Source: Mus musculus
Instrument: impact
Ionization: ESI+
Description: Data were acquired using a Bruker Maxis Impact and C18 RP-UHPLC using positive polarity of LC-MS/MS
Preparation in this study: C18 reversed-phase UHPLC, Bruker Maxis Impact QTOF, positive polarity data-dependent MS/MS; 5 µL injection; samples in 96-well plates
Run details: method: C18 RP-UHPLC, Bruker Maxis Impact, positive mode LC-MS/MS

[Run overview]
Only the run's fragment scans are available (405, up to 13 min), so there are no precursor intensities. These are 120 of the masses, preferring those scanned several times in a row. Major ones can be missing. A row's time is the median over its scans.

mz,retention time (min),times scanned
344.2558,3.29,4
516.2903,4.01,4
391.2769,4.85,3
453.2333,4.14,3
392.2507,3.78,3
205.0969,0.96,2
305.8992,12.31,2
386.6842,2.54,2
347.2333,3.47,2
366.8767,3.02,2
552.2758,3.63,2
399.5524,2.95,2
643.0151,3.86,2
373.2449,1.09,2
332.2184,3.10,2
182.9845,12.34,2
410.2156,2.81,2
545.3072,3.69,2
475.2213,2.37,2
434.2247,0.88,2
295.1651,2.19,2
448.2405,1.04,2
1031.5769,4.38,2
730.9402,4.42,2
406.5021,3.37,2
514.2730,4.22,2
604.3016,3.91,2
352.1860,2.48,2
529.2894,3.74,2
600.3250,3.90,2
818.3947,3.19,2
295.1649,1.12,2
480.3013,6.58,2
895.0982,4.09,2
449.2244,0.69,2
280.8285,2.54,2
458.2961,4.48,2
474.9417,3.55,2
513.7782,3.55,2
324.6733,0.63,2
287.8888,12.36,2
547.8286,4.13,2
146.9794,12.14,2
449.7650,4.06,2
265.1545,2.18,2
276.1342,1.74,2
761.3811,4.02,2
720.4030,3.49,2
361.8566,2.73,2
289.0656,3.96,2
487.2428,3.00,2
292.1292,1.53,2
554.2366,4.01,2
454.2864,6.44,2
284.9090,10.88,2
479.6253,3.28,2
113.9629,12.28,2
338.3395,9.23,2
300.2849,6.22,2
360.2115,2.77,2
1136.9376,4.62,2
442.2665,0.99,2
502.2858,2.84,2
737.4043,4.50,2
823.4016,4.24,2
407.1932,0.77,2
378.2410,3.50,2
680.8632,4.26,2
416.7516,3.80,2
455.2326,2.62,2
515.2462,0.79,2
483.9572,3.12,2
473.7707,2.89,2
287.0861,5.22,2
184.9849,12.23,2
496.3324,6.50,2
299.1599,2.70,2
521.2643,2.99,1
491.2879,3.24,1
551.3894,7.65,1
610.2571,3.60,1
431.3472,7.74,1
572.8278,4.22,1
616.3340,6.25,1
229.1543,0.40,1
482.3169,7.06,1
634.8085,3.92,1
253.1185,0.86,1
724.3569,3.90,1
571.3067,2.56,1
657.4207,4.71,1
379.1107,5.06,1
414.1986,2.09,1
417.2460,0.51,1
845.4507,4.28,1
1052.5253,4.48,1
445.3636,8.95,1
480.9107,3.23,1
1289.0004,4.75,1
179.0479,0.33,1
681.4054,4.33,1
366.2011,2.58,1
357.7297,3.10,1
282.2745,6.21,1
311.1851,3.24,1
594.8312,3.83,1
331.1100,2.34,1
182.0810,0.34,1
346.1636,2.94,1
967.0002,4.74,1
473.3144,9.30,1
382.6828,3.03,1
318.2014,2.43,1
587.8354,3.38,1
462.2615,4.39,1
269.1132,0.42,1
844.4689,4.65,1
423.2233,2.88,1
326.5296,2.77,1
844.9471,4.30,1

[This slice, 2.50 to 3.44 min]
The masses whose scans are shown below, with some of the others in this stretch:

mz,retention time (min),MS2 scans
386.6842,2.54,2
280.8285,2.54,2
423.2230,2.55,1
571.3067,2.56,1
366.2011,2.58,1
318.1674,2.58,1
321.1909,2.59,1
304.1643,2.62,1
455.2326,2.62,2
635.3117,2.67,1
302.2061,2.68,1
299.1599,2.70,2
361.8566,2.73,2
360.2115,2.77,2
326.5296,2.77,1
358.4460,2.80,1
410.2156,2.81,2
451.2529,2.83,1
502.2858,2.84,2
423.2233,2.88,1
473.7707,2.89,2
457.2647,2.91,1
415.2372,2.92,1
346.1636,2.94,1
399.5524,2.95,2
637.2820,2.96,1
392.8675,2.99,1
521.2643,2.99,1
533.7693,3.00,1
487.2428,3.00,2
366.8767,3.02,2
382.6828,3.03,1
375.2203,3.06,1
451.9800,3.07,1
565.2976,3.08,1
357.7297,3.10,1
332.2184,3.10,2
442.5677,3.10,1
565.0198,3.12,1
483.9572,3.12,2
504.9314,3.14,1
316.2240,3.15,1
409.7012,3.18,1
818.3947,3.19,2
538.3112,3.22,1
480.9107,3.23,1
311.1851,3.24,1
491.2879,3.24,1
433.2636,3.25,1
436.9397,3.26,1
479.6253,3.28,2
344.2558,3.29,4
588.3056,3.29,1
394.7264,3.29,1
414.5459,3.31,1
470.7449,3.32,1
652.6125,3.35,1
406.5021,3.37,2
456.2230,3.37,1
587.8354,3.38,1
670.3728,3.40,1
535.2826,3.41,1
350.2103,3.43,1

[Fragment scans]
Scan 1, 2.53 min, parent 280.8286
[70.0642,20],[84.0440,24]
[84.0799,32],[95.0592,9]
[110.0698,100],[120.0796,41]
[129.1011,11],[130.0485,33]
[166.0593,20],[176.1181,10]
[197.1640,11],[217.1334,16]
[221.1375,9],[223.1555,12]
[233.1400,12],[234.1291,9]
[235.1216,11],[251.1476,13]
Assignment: Low-mass fragments fit 70.0642 C4H8N+. No confident formula. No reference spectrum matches.

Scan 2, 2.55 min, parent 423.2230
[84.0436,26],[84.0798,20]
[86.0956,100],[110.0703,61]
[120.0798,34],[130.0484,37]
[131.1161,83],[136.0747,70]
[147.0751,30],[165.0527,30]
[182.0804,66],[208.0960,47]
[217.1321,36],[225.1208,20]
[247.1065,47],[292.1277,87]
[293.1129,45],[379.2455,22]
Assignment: [M+H]+ of C20H30N4O6; a weak lead is Leu-Gln-Tyr, CC(C)CC(N)C(=O)NC(CCC(N)=O)C(=O)NC(Cc1ccc(O)cc1)C(=O)O or something close to it. Likely class: Polypeptides.
Possible structures for C20H30N4O6 [M+H]+ (probability):
Leu-Gln-Tyr, CC(C)CC(N)C(=O)NC(CCC(N)=O)C(=O)NC(Cc1ccc(O)cc1)C(=O)O 41%
Ile-Gln-Tyr, CCC(C)C(N)C(=O)NC(CCC(N)=O)C(=O)NC(Cc1ccc(O)cc1)C(=O)O 16%
other 43%
Peak formulas, by exact mass:
84.0436 = C4H6NO+
84.0798 = C5H10N+
86.0956 = C5H12N+
110.0703 = C5H8N3+
130.0484 = C5H8NO3+
131.1161 = C6H15N2O+
136.0747 = C8H10NO+
147.0751 = C5H11N2O3+
182.0804 = C9H12NO3+
208.0960 = C11H14NO3+
217.1321 = C13H17N2O+
225.1208 = C11H17N2O3+ (loss of C9H14N2O3)
247.1065 = C13H15N2O3+ (loss of C7H16N2O3)
292.1277 = C14H18N3O4+ (loss of C6H13NO2)
293.1129 = C14H17N2O5+ (loss of C6H14N2O)

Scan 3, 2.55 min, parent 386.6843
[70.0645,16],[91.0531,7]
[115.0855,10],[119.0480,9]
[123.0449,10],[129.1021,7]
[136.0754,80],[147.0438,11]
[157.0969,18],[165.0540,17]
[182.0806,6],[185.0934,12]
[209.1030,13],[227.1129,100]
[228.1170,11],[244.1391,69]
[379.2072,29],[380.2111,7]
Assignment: Low-mass fragments fit 115.0855 C5H11N2O+, 70.0645 C4H8N+. No confident formula. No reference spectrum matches.

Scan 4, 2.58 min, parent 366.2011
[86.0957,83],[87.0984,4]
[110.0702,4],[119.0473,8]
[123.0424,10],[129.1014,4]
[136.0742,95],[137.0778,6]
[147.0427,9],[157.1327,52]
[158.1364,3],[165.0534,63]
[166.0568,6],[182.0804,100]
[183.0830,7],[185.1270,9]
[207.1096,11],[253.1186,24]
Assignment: Ion C18H28N3O5+, likely [M+H]+ of C18H27N3O5; structure open. Likely class: Polypeptides.
Possible structures for C18H27N3O5 [M+H]+ (probability):
Ile-Ala-Tyr, CCC(C)C(N)C(=O)NC(C)C(=O)NC(Cc1ccc(O)cc1)C(=O)O 7%
Leu-Ala-Tyr, CC(C)CC(N)C(=O)NC(C)C(=O)NC(Cc1ccc(O)cc1)C(=O)O 6%
other 87%
Peak formulas, by exact mass:
86.0957 = C5H12N+
110.0702 = C5H8N3+
136.0742 = C8H10NO+
147.0427 = C9H7O2+
157.1327 = C8H17N2O+
165.0534 = C9H9O3+
182.0804 = C9H12NO3+ (loss of C9H16N2O2)
185.1270 = C9H17N2O2+ (loss of C9H11NO3)
253.1186 = C12H17N2O4+ (loss of C6H11NO)

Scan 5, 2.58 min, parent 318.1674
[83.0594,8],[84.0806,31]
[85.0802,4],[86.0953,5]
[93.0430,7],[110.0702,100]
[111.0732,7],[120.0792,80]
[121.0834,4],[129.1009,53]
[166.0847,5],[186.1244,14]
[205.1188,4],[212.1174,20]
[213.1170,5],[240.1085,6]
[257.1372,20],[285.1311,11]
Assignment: Mass differences fit C5H8O4 to 186.1244. Low-mass fragments fit 84.0806 C5H10N+. No confident formula. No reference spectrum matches.

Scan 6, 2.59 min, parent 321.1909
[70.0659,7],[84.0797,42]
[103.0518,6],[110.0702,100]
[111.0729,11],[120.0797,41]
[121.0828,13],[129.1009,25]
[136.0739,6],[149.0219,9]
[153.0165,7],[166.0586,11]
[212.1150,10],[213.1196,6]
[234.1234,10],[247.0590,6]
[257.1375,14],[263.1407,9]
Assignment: Low-mass fragments fit 84.0797 C5H10N+, 70.0659 C4H8N+. No confident formula. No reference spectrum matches.

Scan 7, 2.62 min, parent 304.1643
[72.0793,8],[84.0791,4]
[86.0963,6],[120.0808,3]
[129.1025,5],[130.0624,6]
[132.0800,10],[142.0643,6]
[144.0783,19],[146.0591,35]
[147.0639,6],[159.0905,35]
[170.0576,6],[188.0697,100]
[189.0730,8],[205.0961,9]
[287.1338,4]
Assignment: [M+H]+ of C16H21N3O3; a weak lead is Val-trp, CC(C)C(N)C(=O)NC(Cc1c[nH]c2ccccc12)C(=O)O or something close to it.
Peak formulas, by exact mass:
72.0793 = C4H10N+
86.0963 = C5H12N+
129.1025 = C6H13N2O+ (loss of C10H9NO2)
132.0800 = C9H10N+ (loss of C7H12N2O3)
142.0643 = C10H8N+ (loss of C6H14N2O3)
146.0591 = C9H8NO+ (loss of C7H14N2O2)
159.0905 = C10H11N2+ (loss of C6H11NO3)
188.0697 = C11H10NO2+ (loss of C5H12N2O)
205.0961 = C11H13N2O2+ (loss of C5H9NO)

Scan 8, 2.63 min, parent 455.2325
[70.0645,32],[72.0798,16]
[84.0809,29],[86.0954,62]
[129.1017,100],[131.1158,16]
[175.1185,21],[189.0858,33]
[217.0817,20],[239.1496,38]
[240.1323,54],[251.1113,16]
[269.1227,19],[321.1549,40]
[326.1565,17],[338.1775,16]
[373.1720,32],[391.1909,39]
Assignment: Low-mass fragments fit 86.0954 C5H12N+, 84.0809 C5H10N+, 72.0798 C4H10N+, 70.0645 C4H8N+. No confident formula. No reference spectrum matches.

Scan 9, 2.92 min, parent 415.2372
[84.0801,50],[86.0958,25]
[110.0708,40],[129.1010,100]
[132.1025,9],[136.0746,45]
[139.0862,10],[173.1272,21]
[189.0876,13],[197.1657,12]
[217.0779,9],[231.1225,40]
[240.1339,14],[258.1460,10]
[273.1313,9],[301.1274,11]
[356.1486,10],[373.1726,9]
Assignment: Low-mass fragments fit 86.0958 C5H12N+, 84.0801 C5H10N+. No confident formula. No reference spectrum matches.

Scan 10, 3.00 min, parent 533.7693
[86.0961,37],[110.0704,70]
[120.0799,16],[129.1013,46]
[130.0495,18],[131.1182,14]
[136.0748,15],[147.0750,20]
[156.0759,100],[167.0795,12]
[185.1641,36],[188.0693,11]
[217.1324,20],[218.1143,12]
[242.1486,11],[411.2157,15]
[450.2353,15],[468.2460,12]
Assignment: Low-mass fragments fit 147.0750 C5H11N2O3+, 131.1182 C6H15N2O+, 130.0495 C5H8NO3+, 86.0961 C5H12N+. No confident formula. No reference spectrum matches.

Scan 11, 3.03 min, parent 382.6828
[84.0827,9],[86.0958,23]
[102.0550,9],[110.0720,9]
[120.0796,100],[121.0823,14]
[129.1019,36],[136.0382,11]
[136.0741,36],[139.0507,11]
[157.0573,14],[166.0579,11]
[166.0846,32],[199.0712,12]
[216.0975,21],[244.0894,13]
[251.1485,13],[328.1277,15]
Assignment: Low-mass fragments fit 102.0550 C4H8NO2+, 86.0958 C5H12N+. No confident formula. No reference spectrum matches.

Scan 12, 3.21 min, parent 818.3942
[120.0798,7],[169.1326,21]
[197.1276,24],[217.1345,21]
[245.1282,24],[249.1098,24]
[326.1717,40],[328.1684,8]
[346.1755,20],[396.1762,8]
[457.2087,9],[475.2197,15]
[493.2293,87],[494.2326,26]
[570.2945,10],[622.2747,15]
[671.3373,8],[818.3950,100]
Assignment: Ion C38H56N7O13+, likely [M+H]+ of C38H55N7O13; structure open.
Possible structures for C38H55N7O13 [M+H]+ (probability):
CC(C)C(NC(=O)C1CCCN1)C(=O)NC(CCC(=O)O)C(=O)N1CCCC1C(=O)NC(Cc1ccccc1)C(=O)NC(C(=O)NC(CCC(=O)O)C(=O)O)C(C)O (in silico) 18%
other 82%
Peak formulas, by exact mass:
169.1326 = C9H17N2O+
197.1276 = C10H17N2O2+
245.1282 = C14H17N2O2+
570.2945 = C22H44N5O12+
622.2747 = C33H40N3O9+ (loss of C5H16N4O4)
818.3950 = precursor

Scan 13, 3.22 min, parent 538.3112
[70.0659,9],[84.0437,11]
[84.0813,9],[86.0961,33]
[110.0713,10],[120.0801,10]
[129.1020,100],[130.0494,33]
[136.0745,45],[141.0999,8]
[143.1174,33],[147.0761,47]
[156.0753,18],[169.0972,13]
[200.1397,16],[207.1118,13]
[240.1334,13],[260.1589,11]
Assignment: Low-mass fragments fit 130.0494 C5H8NO3+, 86.0961 C5H12N+, 84.0813 C5H10N+, 84.0437 C4H6NO+, 70.0659 C4H8N+. No confident formula. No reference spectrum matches.

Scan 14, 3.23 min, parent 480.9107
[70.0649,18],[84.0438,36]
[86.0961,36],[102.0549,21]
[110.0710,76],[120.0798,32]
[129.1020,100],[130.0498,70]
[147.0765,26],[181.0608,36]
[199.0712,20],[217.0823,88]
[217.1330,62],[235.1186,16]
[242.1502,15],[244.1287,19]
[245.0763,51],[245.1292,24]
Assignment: Low-mass fragments fit 130.0498 C5H8NO3+, 102.0549 C4H8NO2+, 86.0961 C5H12N+, 84.0438 C4H6NO+, 70.0649 C4H8N+. No confident formula. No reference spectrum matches.

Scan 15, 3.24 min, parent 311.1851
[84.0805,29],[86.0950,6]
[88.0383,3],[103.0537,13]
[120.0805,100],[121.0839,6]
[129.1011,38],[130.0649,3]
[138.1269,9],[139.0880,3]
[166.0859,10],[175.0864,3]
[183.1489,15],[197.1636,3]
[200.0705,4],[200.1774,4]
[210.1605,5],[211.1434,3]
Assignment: Low-mass fragments fit 138.1269 C9H16N+, 103.0537 C8H7+, 86.0950 C5H12N+, 84.0805 C5H10N+. No confident formula. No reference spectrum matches.

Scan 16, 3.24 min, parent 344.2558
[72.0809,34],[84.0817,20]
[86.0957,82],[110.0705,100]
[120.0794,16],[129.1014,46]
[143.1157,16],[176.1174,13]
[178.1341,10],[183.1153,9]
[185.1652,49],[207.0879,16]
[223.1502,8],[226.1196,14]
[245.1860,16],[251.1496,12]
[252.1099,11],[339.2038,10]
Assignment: Ion formula probably C17H34N3O4+. A better scan would help confirm this.
Possible structures for C17H33N3O4 [M+H]+ (probability):
Leu-Val-Ile, CCC(C)C(NC(=O)C(NC(=O)C(N)CC(C)C)C(C)C)C(=O)O 10%
Ile-Val-Leu, CCC(C)C(N)C(=O)NC(C(=O)NC(CC(C)C)C(=O)O)C(C)C 5%
Ile-Ile-Val, CCC(C)C(N)C(=O)NC(C(=O)NC(C(=O)O)C(C)C)C(C)CC 4%
CCCC(N)C(=O)NC(C(=O)NC(C(=O)O)C(C)CC)C(C)CC (in silico) 3%
other 78%
Peak formulas, by exact mass:
72.0809 = C4H10N+
86.0957 = C5H12N+
110.0705 = C5H8N3+
129.1014 = C6H13N2O+
176.1174 = C10H14N3+
183.1153 = C14H15+
185.1652 = C10H21N2O+ (loss of C7H13NO3)
226.1196 = C12H18O4+•
245.1860 = C12H25N2O3+ (loss of C5H9NO)
251.1496 = C14H21NO3+•

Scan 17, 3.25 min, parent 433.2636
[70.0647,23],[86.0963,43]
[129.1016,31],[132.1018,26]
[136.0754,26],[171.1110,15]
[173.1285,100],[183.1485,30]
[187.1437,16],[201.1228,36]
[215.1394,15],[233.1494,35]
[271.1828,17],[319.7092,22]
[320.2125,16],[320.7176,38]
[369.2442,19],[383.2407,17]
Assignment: Mass differences fit CH2O2 + H2O to 369.2442. Low-mass fragments fit 132.1018 C6H14NO2+, 86.0963 C5H12N+, 70.0647 C4H8N+. No confident formula. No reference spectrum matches.

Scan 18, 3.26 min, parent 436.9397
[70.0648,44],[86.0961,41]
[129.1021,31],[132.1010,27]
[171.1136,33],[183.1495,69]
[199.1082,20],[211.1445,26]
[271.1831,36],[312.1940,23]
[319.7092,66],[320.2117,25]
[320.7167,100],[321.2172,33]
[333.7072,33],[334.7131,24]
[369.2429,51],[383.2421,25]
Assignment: Low-mass fragments fit 86.0961 C5H12N+, 70.0648 C4H8N+. No confident formula. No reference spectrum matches.

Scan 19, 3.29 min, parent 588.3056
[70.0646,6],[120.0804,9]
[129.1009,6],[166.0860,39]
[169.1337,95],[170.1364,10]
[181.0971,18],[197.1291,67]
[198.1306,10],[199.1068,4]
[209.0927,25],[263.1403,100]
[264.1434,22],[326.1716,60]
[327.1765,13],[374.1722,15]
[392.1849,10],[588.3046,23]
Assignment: Likely CC(C)C(NC(=O)C1CCCN1)C(=O)NC(CCC(=O)O)C(=O)N1CCCC1C(=O)NC(Cc1ccccc1)C(=O)O or a close isomer (C29H41N5O8, [M+H]+). Likely class: Polypeptides.
Peak formulas, by exact mass:
70.0646 = C4H8N+
129.1009 = C6H13N2O+
166.0860 = C9H12NO2+
169.1337 = C9H17N2O+
181.0971 = C9H13N2O2+
209.0927 = C13H11N3+•
374.1722 = C21H26O6+•
392.1849 = C24H26NO4+ (loss of C5H16N4O4)
588.3046 = precursor

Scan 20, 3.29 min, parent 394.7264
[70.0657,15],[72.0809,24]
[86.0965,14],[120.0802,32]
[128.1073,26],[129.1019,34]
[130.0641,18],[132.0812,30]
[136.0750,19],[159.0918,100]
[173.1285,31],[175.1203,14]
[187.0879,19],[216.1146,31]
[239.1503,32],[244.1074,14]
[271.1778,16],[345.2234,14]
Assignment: Low-mass fragments fit 132.0812 C9H10N+, 130.0641 C9H8N+, 128.1073 C7H14NO+, 86.0965 C5H12N+, 72.0809 C4H10N+, 70.0657 C4H8N+. No confident formula. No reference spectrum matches.

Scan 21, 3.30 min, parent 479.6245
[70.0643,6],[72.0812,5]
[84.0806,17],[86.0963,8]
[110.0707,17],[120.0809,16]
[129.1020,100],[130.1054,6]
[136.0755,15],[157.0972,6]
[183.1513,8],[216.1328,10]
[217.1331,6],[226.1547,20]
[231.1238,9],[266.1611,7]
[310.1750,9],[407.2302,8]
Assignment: Low-mass fragments fit 136.0755 C8H10NO+, 86.0963 C5H12N+, 84.0806 C5H10N+, 70.0643 C4H8N+. No confident formula. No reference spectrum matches.

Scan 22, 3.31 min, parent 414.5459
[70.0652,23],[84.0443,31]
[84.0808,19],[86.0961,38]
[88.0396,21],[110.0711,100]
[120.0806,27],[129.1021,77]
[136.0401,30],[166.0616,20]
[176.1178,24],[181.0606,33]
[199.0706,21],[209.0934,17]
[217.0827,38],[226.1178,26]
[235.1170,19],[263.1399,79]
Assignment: Low-mass fragments fit 129.1021 C6H13N2O+, 88.0396 C3H6NO2+, 86.0961 C5H12N+, 84.0808 C5H10N+, 84.0443 C4H6NO+, 70.0652 C4H8N+. No confident formula. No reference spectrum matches.

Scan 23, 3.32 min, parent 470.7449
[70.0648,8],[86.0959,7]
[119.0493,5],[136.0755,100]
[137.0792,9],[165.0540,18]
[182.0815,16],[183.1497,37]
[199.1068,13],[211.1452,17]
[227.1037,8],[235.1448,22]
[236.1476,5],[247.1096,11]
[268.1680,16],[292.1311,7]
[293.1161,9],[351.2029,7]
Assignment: Low-mass fragments fit 136.0755 C8H10NO+, 86.0959 C5H12N+, 70.0648 C4H8N+. No confident formula. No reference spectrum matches.

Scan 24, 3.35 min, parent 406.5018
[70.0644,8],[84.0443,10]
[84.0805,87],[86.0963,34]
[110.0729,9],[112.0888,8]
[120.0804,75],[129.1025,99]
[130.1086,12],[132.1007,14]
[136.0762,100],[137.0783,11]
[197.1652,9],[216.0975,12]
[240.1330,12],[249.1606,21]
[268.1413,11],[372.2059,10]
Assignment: Low-mass fragments fit 136.0762 C8H10NO+, 129.1025 C6H13N2O+, 86.0963 C5H12N+, 84.0805 C5H10N+, 84.0443 C4H6NO+, 70.0644 C4H8N+. No confident formula. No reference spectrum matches.

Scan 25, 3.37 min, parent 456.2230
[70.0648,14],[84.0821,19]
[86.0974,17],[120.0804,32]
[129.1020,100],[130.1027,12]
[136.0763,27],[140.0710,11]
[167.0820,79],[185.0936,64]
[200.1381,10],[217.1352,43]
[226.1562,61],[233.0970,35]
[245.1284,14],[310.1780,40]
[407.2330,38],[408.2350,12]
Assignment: Low-mass fragments fit 140.0710 C7H10NO2+, 70.0648 C4H8N+. No confident formula. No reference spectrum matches.

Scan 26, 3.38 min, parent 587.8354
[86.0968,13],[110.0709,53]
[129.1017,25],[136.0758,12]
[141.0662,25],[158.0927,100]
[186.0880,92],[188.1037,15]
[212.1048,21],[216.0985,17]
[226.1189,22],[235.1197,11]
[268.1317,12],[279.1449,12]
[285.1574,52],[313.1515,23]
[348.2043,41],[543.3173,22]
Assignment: Low-mass fragments fit 136.0758 C8H10NO+, 86.0968 C5H12N+. No confident formula. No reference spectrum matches.

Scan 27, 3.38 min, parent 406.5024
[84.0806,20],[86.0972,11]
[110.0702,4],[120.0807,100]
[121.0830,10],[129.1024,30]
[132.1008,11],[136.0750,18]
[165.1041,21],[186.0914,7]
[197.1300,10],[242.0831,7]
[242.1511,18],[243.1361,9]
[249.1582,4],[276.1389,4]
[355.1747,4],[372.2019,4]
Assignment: Low-mass fragments fit 129.1024 C6H13N2O+, 86.0972 C5H12N+, 84.0806 C5H10N+. No confident formula. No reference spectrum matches.

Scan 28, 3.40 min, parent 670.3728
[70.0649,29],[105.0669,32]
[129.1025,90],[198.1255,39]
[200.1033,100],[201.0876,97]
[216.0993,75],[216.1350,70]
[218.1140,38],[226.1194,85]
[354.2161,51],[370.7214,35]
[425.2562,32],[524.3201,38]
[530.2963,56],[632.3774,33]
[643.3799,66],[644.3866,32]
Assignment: Low-mass fragments fit 129.1025 C6H13N2O+, 70.0649 C4H8N+. No confident formula. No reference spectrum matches.

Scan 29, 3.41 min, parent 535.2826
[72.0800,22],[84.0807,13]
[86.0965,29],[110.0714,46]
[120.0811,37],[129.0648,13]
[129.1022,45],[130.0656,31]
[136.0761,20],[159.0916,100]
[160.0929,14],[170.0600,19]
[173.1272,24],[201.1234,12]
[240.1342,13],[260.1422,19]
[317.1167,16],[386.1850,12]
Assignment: Low-mass fragments fit 136.0761 C8H10NO+, 130.0656 C9H8N+, 129.1022 C6H13N2O+, 129.0648 C5H9N2O2+, 86.0965 C5H12N+, 84.0807 C5H10N+, 72.0800 C4H10N+. Candidate ion formulas, none certain: C28H43N2O6S+ 0.12. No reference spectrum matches.

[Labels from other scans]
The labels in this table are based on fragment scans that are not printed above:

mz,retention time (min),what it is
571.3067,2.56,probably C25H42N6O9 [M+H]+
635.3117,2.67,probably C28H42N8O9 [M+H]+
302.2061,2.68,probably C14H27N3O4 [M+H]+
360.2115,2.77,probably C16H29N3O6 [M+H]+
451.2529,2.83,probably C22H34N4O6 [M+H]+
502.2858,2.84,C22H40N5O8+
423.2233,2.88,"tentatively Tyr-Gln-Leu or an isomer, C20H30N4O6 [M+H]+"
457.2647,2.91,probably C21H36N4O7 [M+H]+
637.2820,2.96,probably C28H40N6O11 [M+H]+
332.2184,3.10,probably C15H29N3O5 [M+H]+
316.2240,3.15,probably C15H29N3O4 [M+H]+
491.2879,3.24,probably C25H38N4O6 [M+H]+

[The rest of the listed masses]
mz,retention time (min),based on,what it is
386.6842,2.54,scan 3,no label
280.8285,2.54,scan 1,no label
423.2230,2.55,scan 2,"tentatively Leu-Gln-Tyr or an isomer, C20H30N4O6 [M+H]+"
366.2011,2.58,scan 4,probably C18H27N3O5 [M+H]+
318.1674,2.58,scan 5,no label
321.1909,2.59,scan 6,no label
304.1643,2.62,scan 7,"tentatively Val-trp or an isomer, C16H21N3O3 [M+H]+"
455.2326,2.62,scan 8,no label
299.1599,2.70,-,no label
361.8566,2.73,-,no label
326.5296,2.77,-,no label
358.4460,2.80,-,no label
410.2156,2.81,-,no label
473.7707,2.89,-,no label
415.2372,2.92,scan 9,no label
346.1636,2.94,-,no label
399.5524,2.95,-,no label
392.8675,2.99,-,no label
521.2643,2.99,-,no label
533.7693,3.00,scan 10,no label
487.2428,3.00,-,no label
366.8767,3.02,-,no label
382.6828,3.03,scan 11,no label
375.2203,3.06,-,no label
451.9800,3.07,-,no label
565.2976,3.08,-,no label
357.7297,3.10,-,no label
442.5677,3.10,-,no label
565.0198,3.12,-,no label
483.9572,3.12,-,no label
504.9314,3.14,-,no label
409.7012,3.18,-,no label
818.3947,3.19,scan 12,probably C38H55N7O13 [M+H]+
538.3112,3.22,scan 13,no label
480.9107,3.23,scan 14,no label
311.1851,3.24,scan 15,no label
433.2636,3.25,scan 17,no label
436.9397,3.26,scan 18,no label
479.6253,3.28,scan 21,no label
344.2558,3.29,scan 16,tentatively C17H34N3O4+
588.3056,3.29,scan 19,"likely CC(C)C(NC(=O)C1CCCN1)C(=O)NC(CCC(=O)O)C(=O)N1CCCC1C(=O)NC(Cc1ccccc1)C(=O)O or an isomer, C29H41N5O8 [M+H]+"
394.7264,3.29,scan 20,no label
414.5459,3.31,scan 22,no label
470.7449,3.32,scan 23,no label
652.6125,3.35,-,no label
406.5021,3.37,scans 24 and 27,no label
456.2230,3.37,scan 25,no label
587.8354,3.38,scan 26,no label
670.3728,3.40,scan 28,no label
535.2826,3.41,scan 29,no label
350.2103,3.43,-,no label